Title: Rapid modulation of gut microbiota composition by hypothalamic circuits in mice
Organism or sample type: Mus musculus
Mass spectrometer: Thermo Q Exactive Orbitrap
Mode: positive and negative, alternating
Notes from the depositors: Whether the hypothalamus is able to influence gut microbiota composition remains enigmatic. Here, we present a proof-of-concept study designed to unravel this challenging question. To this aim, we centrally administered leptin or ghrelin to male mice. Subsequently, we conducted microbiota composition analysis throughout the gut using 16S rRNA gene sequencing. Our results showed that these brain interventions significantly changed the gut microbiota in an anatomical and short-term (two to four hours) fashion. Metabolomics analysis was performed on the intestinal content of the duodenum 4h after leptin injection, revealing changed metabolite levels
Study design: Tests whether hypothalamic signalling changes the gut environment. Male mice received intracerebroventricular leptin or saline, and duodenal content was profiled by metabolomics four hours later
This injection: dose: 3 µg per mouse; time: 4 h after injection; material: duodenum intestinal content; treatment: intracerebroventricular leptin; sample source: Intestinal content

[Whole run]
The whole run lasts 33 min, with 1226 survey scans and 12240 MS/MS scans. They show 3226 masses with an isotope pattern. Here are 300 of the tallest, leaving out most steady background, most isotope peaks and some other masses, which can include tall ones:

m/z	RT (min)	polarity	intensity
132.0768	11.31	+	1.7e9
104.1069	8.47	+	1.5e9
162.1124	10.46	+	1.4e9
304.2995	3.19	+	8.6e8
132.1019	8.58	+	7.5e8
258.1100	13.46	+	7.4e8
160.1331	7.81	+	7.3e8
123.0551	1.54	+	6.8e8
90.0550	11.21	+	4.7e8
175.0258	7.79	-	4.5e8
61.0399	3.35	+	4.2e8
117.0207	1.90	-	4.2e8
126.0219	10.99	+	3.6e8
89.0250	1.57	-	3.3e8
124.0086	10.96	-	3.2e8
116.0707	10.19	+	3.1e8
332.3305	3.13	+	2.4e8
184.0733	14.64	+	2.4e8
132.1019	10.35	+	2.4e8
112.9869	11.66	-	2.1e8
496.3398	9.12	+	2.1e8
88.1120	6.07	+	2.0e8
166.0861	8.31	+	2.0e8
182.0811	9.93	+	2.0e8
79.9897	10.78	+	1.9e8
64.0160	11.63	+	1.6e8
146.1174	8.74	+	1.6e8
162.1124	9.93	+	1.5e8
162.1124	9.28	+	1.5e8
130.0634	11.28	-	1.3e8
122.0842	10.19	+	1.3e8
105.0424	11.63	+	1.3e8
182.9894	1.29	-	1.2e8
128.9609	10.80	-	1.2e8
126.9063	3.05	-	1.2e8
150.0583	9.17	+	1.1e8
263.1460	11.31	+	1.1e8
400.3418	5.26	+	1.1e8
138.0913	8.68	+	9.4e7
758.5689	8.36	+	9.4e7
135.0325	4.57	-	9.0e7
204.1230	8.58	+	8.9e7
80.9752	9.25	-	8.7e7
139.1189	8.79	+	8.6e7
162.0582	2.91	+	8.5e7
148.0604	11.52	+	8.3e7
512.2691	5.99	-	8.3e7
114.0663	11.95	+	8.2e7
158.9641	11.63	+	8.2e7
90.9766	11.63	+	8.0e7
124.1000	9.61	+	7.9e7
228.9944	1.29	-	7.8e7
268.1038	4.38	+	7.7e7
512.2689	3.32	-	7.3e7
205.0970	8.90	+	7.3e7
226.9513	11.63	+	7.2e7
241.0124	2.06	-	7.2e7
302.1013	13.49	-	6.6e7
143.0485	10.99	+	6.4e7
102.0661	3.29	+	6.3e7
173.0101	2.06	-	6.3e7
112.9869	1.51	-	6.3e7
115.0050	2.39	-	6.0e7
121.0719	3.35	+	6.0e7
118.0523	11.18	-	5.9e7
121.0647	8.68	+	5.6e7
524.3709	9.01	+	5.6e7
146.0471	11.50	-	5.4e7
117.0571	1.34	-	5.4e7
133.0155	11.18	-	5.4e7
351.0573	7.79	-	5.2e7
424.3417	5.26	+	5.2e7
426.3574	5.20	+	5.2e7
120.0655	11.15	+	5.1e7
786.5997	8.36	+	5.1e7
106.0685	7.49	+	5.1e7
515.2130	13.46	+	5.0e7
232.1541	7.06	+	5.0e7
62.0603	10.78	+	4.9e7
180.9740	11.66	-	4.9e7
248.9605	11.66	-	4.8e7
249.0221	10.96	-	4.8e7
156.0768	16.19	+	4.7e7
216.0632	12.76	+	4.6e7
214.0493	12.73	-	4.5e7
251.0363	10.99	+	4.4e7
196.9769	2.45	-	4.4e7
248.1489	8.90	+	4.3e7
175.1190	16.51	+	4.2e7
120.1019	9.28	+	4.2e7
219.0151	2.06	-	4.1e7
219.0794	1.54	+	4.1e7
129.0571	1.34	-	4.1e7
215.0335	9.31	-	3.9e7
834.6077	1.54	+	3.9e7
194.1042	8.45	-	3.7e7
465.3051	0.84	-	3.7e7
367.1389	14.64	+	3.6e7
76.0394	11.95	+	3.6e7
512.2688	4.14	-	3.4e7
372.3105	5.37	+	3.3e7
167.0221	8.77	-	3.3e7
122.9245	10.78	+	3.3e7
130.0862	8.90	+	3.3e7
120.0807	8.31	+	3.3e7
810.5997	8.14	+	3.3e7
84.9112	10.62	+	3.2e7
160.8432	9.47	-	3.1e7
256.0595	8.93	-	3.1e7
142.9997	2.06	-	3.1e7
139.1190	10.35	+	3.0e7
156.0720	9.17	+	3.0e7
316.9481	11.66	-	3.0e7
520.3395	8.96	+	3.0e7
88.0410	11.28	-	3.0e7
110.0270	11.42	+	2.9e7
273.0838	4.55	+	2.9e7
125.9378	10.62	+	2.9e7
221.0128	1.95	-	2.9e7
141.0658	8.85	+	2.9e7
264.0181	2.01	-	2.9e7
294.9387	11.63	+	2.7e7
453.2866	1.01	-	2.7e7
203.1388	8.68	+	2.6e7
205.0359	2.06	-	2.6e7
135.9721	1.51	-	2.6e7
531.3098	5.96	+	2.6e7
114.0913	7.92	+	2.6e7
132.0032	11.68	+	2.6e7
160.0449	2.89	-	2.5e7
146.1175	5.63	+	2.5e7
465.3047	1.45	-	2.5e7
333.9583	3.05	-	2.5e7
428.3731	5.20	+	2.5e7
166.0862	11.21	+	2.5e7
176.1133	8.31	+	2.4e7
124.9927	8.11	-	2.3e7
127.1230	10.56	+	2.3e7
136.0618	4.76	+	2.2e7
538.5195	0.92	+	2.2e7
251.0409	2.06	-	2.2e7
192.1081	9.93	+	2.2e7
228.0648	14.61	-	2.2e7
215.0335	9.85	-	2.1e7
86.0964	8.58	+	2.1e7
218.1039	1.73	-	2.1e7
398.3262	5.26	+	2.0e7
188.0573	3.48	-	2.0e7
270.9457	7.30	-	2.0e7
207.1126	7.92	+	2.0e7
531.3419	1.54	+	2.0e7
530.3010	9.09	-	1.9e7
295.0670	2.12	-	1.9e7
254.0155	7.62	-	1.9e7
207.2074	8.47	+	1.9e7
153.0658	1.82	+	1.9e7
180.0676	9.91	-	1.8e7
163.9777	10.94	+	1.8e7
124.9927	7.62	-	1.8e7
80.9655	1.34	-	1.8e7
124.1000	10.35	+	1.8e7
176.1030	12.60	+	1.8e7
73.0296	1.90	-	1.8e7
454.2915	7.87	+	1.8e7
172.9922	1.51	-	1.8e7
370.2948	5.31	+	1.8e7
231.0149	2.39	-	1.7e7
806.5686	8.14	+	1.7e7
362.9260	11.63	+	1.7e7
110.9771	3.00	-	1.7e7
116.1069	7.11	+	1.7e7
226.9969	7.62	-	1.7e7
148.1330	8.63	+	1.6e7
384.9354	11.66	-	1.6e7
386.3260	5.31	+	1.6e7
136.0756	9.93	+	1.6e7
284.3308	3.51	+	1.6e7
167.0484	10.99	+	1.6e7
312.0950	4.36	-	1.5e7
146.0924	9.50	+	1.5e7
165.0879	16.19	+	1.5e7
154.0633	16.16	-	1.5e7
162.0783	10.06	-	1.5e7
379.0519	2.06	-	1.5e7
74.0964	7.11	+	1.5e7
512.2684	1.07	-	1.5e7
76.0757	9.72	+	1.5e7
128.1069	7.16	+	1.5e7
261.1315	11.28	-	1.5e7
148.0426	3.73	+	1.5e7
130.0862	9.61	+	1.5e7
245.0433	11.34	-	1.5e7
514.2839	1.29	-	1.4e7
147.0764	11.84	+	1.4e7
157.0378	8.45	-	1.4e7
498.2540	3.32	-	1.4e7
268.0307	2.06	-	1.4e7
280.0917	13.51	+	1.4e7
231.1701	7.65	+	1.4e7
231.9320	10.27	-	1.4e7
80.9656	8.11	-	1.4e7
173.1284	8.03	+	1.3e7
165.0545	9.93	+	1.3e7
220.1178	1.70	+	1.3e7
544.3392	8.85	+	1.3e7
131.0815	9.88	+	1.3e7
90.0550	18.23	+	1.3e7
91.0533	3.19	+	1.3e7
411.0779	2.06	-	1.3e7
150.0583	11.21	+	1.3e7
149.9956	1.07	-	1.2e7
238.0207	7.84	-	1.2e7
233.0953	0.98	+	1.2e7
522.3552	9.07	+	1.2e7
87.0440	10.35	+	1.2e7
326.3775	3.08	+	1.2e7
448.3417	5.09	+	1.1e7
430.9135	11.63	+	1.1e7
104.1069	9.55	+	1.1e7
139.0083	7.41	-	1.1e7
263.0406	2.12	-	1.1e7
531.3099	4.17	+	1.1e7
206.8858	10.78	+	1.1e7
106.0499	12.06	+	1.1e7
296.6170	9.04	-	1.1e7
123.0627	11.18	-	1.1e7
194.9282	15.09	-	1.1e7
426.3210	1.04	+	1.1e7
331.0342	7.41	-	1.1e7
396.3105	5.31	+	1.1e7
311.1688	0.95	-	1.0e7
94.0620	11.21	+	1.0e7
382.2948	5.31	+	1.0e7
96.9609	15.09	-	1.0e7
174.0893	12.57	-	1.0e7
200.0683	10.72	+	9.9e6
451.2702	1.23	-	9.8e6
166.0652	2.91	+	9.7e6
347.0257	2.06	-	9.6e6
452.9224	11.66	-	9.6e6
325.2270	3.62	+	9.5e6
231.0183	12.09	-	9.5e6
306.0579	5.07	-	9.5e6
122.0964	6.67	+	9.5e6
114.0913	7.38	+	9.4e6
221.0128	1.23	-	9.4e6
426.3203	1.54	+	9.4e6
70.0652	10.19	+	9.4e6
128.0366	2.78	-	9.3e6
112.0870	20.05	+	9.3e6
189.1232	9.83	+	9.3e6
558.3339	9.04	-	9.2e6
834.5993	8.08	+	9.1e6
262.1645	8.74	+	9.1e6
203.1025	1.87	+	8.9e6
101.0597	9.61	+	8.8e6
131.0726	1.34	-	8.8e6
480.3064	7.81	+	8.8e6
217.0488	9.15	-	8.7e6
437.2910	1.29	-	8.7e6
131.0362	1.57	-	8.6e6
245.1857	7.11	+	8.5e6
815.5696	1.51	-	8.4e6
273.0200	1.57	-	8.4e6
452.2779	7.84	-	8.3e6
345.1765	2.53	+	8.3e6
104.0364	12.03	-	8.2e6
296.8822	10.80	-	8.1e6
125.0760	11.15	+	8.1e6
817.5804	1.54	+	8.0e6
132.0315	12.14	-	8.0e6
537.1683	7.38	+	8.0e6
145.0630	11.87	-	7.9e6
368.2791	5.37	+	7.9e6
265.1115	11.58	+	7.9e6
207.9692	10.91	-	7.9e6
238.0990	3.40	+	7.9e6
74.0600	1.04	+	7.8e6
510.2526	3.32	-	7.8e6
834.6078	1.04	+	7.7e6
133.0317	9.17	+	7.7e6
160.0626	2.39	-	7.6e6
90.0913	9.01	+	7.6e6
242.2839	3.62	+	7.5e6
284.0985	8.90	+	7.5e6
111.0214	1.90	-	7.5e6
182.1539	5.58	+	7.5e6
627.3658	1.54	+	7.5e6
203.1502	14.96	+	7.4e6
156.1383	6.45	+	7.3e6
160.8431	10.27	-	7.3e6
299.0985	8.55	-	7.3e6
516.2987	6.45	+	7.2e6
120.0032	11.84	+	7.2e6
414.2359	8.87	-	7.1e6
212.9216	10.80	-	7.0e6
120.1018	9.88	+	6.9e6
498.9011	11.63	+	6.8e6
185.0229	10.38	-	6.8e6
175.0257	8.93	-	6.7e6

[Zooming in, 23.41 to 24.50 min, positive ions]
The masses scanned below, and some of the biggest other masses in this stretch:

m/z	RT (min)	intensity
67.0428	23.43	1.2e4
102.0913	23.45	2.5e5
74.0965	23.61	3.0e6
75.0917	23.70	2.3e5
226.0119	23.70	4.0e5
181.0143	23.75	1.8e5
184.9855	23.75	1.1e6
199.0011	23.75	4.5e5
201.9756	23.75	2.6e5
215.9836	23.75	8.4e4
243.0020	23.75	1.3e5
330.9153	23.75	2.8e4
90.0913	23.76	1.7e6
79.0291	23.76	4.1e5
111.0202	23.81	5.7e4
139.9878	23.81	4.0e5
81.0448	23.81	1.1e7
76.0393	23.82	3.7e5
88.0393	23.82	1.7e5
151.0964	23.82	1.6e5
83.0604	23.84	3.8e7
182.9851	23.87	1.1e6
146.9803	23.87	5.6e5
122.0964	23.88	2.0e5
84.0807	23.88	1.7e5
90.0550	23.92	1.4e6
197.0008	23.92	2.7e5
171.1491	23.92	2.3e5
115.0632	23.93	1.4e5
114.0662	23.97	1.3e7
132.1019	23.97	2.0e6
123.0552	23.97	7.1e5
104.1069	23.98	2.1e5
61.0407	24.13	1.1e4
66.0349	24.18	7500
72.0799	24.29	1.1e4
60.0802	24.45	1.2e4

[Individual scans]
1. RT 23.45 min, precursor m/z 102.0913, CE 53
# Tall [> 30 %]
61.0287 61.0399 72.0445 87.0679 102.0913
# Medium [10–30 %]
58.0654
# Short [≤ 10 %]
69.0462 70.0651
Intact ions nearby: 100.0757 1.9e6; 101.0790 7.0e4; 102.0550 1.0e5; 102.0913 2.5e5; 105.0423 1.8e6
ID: Ion formula C5H12NO+; adduct and structure open.
Peak formulas, by exact mass:
  m/z 58.0654 C3H8N+ loss of C2H4O
  m/z 70.0651 C4H8N+ loss of CH4O
  m/z 72.0445 C3H6NO+ loss of C2H6
  m/z 102.0913 precursor

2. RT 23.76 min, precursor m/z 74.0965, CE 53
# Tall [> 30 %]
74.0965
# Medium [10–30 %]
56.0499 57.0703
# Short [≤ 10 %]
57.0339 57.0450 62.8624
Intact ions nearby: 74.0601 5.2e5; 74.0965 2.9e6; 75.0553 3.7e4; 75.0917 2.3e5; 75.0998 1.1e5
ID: Ion formula C4H12N+; adduct and structure open. Class: Organonitrogen compounds.
Peak formulas, by exact mass:
  m/z 57.0703 C4H9+ loss of NH3
  m/z 74.0965 precursor

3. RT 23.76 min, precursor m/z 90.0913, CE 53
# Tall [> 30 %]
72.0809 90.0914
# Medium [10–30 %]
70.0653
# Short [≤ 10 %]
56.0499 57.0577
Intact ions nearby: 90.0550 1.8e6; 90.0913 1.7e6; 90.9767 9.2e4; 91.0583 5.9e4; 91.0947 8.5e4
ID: [M+H]+ of C4H11NO, probably Dimethylethanolamine, CN(C)CCO. Class: Organonitrogen compounds. The spectrum may be mixed.
Possible structures for C4H11NO [M+H]+ (probability):
  77% Dimethylethanolamine, CN(C)CCO
  23% other
Peak formulas, by exact mass:
  m/z 72.0809 C4H10N+ loss of H2O
  m/z 90.0914 precursor

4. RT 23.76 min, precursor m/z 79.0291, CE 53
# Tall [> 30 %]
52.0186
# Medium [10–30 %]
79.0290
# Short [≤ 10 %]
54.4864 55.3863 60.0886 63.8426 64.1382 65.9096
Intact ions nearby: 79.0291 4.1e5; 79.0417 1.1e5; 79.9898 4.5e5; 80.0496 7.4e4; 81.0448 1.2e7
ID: C4H3N2+; most likely C4H2N2 as [M+H]+. No structure assigned.
Possible structures for C4H2N2 [M+H]+ (probability):
  14% fumaronitrile, N#CC=CC#N
  4% 2,6-diazabicyclo[2.2.0]hexa-1(6),2,4-triene, c1nc2ncc1-2
  82% other
Peak formulas, by exact mass:
  m/z 52.0186 C3H2N+ loss of HCN
  m/z 79.0290 precursor

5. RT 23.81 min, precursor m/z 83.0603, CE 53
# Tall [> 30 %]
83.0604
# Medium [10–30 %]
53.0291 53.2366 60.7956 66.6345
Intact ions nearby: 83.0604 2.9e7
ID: Ion formula C4H7N2+; adduct and structure open. This scan alone may not settle the call.

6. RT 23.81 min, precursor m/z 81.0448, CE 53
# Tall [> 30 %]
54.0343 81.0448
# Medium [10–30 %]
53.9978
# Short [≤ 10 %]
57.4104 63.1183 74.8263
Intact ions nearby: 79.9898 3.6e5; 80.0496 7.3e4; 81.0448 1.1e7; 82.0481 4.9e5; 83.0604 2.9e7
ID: C4H5N2+; most likely C4H4N2 as [M+H]+. No structure assigned.
Possible structures for C4H4N2 [M+H]+ (probability):
  29% Pyrimidine, c1cncnc1
  7% Pyridazine, c1ccnnc1
  7% Pyrazine, c1cnccn1
  57% other
Peak formulas, by exact mass:
  m/z 54.0343 C3H4N+ loss of HCN
  m/z 81.0448 precursor

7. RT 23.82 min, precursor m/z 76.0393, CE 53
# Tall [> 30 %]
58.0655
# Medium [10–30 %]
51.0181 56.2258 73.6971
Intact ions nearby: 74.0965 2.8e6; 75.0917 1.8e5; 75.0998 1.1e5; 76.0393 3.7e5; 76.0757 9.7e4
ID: Ion formula C2H6NO2+; adduct and structure open. This scan alone may not settle the call. Much of the strong signal is not assigned to this ion.

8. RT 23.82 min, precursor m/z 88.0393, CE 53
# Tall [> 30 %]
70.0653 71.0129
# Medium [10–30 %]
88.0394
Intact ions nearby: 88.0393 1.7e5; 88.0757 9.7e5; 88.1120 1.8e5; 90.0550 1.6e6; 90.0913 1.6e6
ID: Ion formula C3H6NO2+; adduct and structure open. The spectrum may be mixed.

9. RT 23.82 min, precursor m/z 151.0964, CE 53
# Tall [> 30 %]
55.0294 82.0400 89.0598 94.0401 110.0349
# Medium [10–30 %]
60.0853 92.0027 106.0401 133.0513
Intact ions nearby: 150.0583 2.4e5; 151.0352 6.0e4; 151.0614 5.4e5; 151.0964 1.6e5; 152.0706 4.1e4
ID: C6H15O4+; most likely C6H14O4 as [M+H]+. No structure assigned. The spectrum may be mixed.

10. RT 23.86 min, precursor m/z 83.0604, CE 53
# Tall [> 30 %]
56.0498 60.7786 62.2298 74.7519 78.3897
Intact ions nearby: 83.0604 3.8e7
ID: Ion formula C4H7N2+; adduct and structure open. This scan alone may not settle the call. Much of the strong signal is not assigned to this ion.

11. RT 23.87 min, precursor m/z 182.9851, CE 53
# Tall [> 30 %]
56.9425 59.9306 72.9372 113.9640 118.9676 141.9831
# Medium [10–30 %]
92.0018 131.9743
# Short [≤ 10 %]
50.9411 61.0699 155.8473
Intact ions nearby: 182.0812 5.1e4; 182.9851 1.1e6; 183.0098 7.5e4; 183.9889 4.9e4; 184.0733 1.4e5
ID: Reads as inorganic or metal-containing ion.

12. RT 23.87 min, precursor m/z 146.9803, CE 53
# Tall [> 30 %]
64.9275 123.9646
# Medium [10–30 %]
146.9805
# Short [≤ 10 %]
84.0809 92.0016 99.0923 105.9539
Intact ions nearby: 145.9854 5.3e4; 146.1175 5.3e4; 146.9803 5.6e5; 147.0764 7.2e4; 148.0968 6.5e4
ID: Reads as inorganic or metal-containing ion.

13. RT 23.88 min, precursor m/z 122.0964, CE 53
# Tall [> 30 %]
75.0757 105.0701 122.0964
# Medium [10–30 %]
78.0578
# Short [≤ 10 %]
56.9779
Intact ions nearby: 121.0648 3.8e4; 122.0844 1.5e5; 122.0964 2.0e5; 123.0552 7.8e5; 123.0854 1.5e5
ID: Ion formula C8H12N+; adduct and structure open.

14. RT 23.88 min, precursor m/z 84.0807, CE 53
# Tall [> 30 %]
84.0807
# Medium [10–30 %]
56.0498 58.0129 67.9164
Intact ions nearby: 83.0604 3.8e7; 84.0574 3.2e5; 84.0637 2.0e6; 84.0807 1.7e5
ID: C5H10N+; most likely C5H9N as [M+H]+. No structure assigned. The spectrum may be mixed.

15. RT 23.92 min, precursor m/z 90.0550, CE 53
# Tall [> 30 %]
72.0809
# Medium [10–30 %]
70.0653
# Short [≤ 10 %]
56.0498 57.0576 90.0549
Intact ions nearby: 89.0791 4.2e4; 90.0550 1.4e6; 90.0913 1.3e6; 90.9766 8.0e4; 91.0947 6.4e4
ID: Ion formula C3H8NO2+; adduct and structure open. Much of the strong signal is not assigned to this ion.

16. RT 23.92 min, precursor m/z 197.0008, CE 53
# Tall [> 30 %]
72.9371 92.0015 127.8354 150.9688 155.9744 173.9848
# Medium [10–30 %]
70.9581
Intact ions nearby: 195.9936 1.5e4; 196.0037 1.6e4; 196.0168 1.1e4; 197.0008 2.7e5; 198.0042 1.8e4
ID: Reads as inorganic or metal-containing ion.

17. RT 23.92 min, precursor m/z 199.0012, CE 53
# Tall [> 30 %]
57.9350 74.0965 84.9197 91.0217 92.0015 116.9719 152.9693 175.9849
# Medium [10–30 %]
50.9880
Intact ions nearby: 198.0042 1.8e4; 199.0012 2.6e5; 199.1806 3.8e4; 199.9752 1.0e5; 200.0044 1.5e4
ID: Reads as inorganic or metal-containing ion. This scan alone may not settle the call.

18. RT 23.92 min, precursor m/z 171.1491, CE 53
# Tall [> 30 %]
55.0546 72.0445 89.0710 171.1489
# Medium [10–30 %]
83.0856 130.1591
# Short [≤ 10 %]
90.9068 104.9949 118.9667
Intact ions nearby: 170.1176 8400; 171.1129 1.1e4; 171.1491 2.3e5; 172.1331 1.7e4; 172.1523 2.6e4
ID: C9H19N2O+; most likely C9H18N2O as [M+H]+. No structure assigned.
Possible structures for C9H18N2O [M+H]+ (probability):
  27% 3-Cyclohexyl-1,1-dimethylurea, CN(C)C(=O)NC1CCCCC1
  73% other
Peak formulas, by exact mass:
  m/z 55.0546 C4H7+
  m/z 72.0445 C3H6NO+ loss of C6H13N
  m/z 83.0856 C6H11+ loss of C3H8N2O
  m/z 89.0710 C3H9N2O+ loss of C6H10
  m/z 171.1489 precursor

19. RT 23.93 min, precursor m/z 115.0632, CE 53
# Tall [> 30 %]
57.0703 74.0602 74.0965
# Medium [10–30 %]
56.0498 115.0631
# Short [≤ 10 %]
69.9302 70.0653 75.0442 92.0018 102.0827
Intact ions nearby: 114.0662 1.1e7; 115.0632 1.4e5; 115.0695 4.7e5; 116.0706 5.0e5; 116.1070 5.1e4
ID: By mass alone: 75.0442 C3H7O2+, 74.0602 C3H8NO+, 70.0653 C4H8N+, 57.0703 C4H9+, 56.0498 C3H6N+. The spectrum may be mixed.

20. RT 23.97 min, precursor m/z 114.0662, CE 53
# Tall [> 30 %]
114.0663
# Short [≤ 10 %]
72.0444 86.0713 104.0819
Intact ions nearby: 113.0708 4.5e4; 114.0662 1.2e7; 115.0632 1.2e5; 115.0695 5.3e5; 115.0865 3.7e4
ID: [M+H]+ of C4H7N3O, probably Creatinine, CN1CC(=O)NC1=N.
Possible structures (probability):
  71% Creatinine, CN1CC(=O)NC1=N as [M+H]+
  5% Creatine, CN(CC(=O)O)C(=N)N as [M+H-H2O]+
  24% other
Peak formulas, by exact mass:
  m/z 72.0444 C3H6NO+ loss of CH2N2
  m/z 86.0713 C3H8N3+ loss of CO
  m/z 114.0663 precursor

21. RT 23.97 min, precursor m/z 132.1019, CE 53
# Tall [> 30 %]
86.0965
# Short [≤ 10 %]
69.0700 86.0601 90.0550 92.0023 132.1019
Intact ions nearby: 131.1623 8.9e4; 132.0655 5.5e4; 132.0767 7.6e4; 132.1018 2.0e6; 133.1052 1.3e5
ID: [M+H]+ of C6H13NO2; a weak lead is Leucine, CC(C)CC(N)C(=O)O or something close to it. Class: Carboxylic acids and derivatives.
Possible structures for C6H13NO2 [M+H]+ (probability):
  39% Leucine, CC(C)CC(N)C(=O)O
  10% Isoleucine, CCC(C)C(N)C(=O)O
  51% other
Peak formulas, by exact mass:
  m/z 69.0700 C5H9+ loss of CH5NO2
  m/z 86.0601 C4H8NO+ loss of C2H6O
  m/z 86.0965 C5H12N+ loss of CH2O2
  m/z 90.0550 C3H8NO2+ loss of C3H6
  m/z 132.1019 precursor

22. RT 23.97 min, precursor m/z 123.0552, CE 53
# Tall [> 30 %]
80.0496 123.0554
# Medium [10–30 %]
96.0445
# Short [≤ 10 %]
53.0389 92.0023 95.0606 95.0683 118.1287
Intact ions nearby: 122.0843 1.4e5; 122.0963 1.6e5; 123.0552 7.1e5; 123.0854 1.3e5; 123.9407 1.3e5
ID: [M+H]+ of C6H6N2O, probably Nicotinamide, NC(=O)c1cccnc1. Class: Pyridines and derivatives.
Possible structures for C6H6N2O [M+H]+ (probability):
  89% Nicotinamide, NC(=O)c1cccnc1
  4% Isonicotinamide, NC(=O)c1ccncc1
  7% other
Peak formulas, by exact mass:
  m/z 53.0389 C4H5+ loss of C2H2N2O
  m/z 80.0496 C5H6N+ loss of HNCO
  m/z 95.0606 C5H7N2+ loss of CO
  m/z 96.0445 C5H6NO+ loss of HCN
  m/z 123.0554 precursor

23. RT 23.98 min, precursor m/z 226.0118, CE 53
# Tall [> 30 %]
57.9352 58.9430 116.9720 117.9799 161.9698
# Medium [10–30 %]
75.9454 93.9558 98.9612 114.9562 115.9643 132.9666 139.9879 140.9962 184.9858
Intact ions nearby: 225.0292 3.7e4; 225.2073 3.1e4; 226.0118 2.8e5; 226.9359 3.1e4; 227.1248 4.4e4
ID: Reads as inorganic or metal-containing ion.

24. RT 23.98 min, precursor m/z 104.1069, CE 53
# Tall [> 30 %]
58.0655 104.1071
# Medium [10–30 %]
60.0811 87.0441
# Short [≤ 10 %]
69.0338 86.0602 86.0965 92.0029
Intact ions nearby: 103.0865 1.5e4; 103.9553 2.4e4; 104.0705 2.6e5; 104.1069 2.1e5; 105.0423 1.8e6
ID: [M]+ of C5H14NO; a weak lead is Choline, C[N+](C)(C)CCO or something close to it. Class: Organonitrogen compounds. The spectrum may be mixed.
Possible structures for C5H14NO [M]+ (probability):
  46% Choline, C[N+](C)(C)CCO
  54% other
Peak formulas, by exact mass:
  m/z 58.0655 C3H8N+ loss of C2H6O
  m/z 60.0811 C3H10N+ loss of C2H4O
  m/z 86.0965 C5H12N+ loss of H2O
  m/z 104.1071 precursor

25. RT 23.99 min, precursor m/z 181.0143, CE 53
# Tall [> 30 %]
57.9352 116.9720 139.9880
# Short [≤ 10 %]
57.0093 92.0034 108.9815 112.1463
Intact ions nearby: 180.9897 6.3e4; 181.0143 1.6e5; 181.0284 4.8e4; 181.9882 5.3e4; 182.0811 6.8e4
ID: Reads as inorganic or metal-containing ion.

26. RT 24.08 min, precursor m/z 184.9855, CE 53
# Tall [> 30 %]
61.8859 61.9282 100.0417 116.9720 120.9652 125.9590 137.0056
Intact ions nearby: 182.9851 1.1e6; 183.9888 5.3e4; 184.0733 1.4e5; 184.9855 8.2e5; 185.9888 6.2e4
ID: Reads as inorganic or metal-containing ion.

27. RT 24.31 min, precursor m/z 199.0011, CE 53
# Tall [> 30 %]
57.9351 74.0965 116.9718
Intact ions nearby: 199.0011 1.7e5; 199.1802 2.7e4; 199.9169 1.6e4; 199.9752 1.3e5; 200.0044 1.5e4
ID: Reads as inorganic or metal-containing ion. This scan alone may not settle the call.

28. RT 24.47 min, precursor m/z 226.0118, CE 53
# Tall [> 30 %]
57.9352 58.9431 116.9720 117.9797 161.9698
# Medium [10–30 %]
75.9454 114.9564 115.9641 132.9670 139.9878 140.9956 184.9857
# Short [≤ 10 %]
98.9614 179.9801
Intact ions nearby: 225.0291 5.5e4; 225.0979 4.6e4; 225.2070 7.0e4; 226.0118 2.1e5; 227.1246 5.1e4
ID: Reads as inorganic or metal-containing ion.

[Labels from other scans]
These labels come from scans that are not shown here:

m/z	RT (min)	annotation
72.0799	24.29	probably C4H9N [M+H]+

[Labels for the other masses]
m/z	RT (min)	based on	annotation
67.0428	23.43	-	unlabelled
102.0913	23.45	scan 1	C5H12NO+
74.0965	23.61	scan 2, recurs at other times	C4H12N+ (perhaps background, or a peak's tail)
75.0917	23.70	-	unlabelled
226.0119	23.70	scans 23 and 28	probably an inorganic or metal-containing ion
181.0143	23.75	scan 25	probably an inorganic or metal-containing ion
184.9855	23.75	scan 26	probably an inorganic or metal-containing ion
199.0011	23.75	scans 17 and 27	probably an inorganic or metal-containing ion
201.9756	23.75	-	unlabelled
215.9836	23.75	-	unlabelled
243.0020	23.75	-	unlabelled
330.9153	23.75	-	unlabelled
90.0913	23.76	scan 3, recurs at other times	likely Dimethylethanolamine, C4H11NO [M+H]+ (the spectrum may be mixed) (perhaps background, or a peak's tail)
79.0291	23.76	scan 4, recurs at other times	probably C4H2N2 [M+H]+ (perhaps background, or a peak's tail)
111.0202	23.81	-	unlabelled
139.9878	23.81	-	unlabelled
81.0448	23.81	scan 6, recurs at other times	probably C4H4N2 [M+H]+ (perhaps background, or a peak's tail)
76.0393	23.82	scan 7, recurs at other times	probably C2H6NO2+ (the spectrum may be mixed) (perhaps background, or a peak's tail)
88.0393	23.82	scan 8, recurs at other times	probably C3H6NO2+ (the spectrum may be mixed) (perhaps background, or a peak's tail)
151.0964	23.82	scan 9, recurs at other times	probably C6H14O4 [M+H]+ (the spectrum may be mixed) (perhaps background, or a peak's tail)
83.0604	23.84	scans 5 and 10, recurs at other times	probably C4H7N2+ (perhaps background, or a peak's tail)
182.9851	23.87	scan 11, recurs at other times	probably an inorganic or metal-containing ion (perhaps background, or a peak's tail)
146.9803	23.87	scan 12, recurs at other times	probably an inorganic or metal-containing ion (perhaps background, or a peak's tail)
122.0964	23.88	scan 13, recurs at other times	probably C8H12N+ (perhaps background, or a peak's tail)
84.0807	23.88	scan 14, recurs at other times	probably C5H9N [M+H]+ (the spectrum may be mixed) (perhaps background, or a peak's tail)
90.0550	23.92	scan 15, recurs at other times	probably C3H8NO2+ (the spectrum may be mixed) (perhaps background, or a peak's tail)
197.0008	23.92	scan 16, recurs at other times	probably an inorganic or metal-containing ion (perhaps background, or a peak's tail)
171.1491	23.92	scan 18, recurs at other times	probably C9H18N2O [M+H]+ (perhaps background, or a peak's tail)
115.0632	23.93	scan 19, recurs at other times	unlabelled (perhaps background, or a peak's tail)
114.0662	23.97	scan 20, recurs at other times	likely Creatinine, C4H7N3O [M+H]+ (perhaps background, or a peak's tail)
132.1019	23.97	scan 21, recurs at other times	tentatively Leucine or an isomer, C6H13NO2 [M+H]+ (perhaps background, or a peak's tail)
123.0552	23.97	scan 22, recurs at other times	likely Nicotinamide, C6H6N2O [M+H]+ (perhaps background, or a peak's tail)
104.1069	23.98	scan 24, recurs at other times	tentatively Choline or an isomer, C5H14NO [M]+ (the spectrum may be mixed) (perhaps background, or a peak's tail)
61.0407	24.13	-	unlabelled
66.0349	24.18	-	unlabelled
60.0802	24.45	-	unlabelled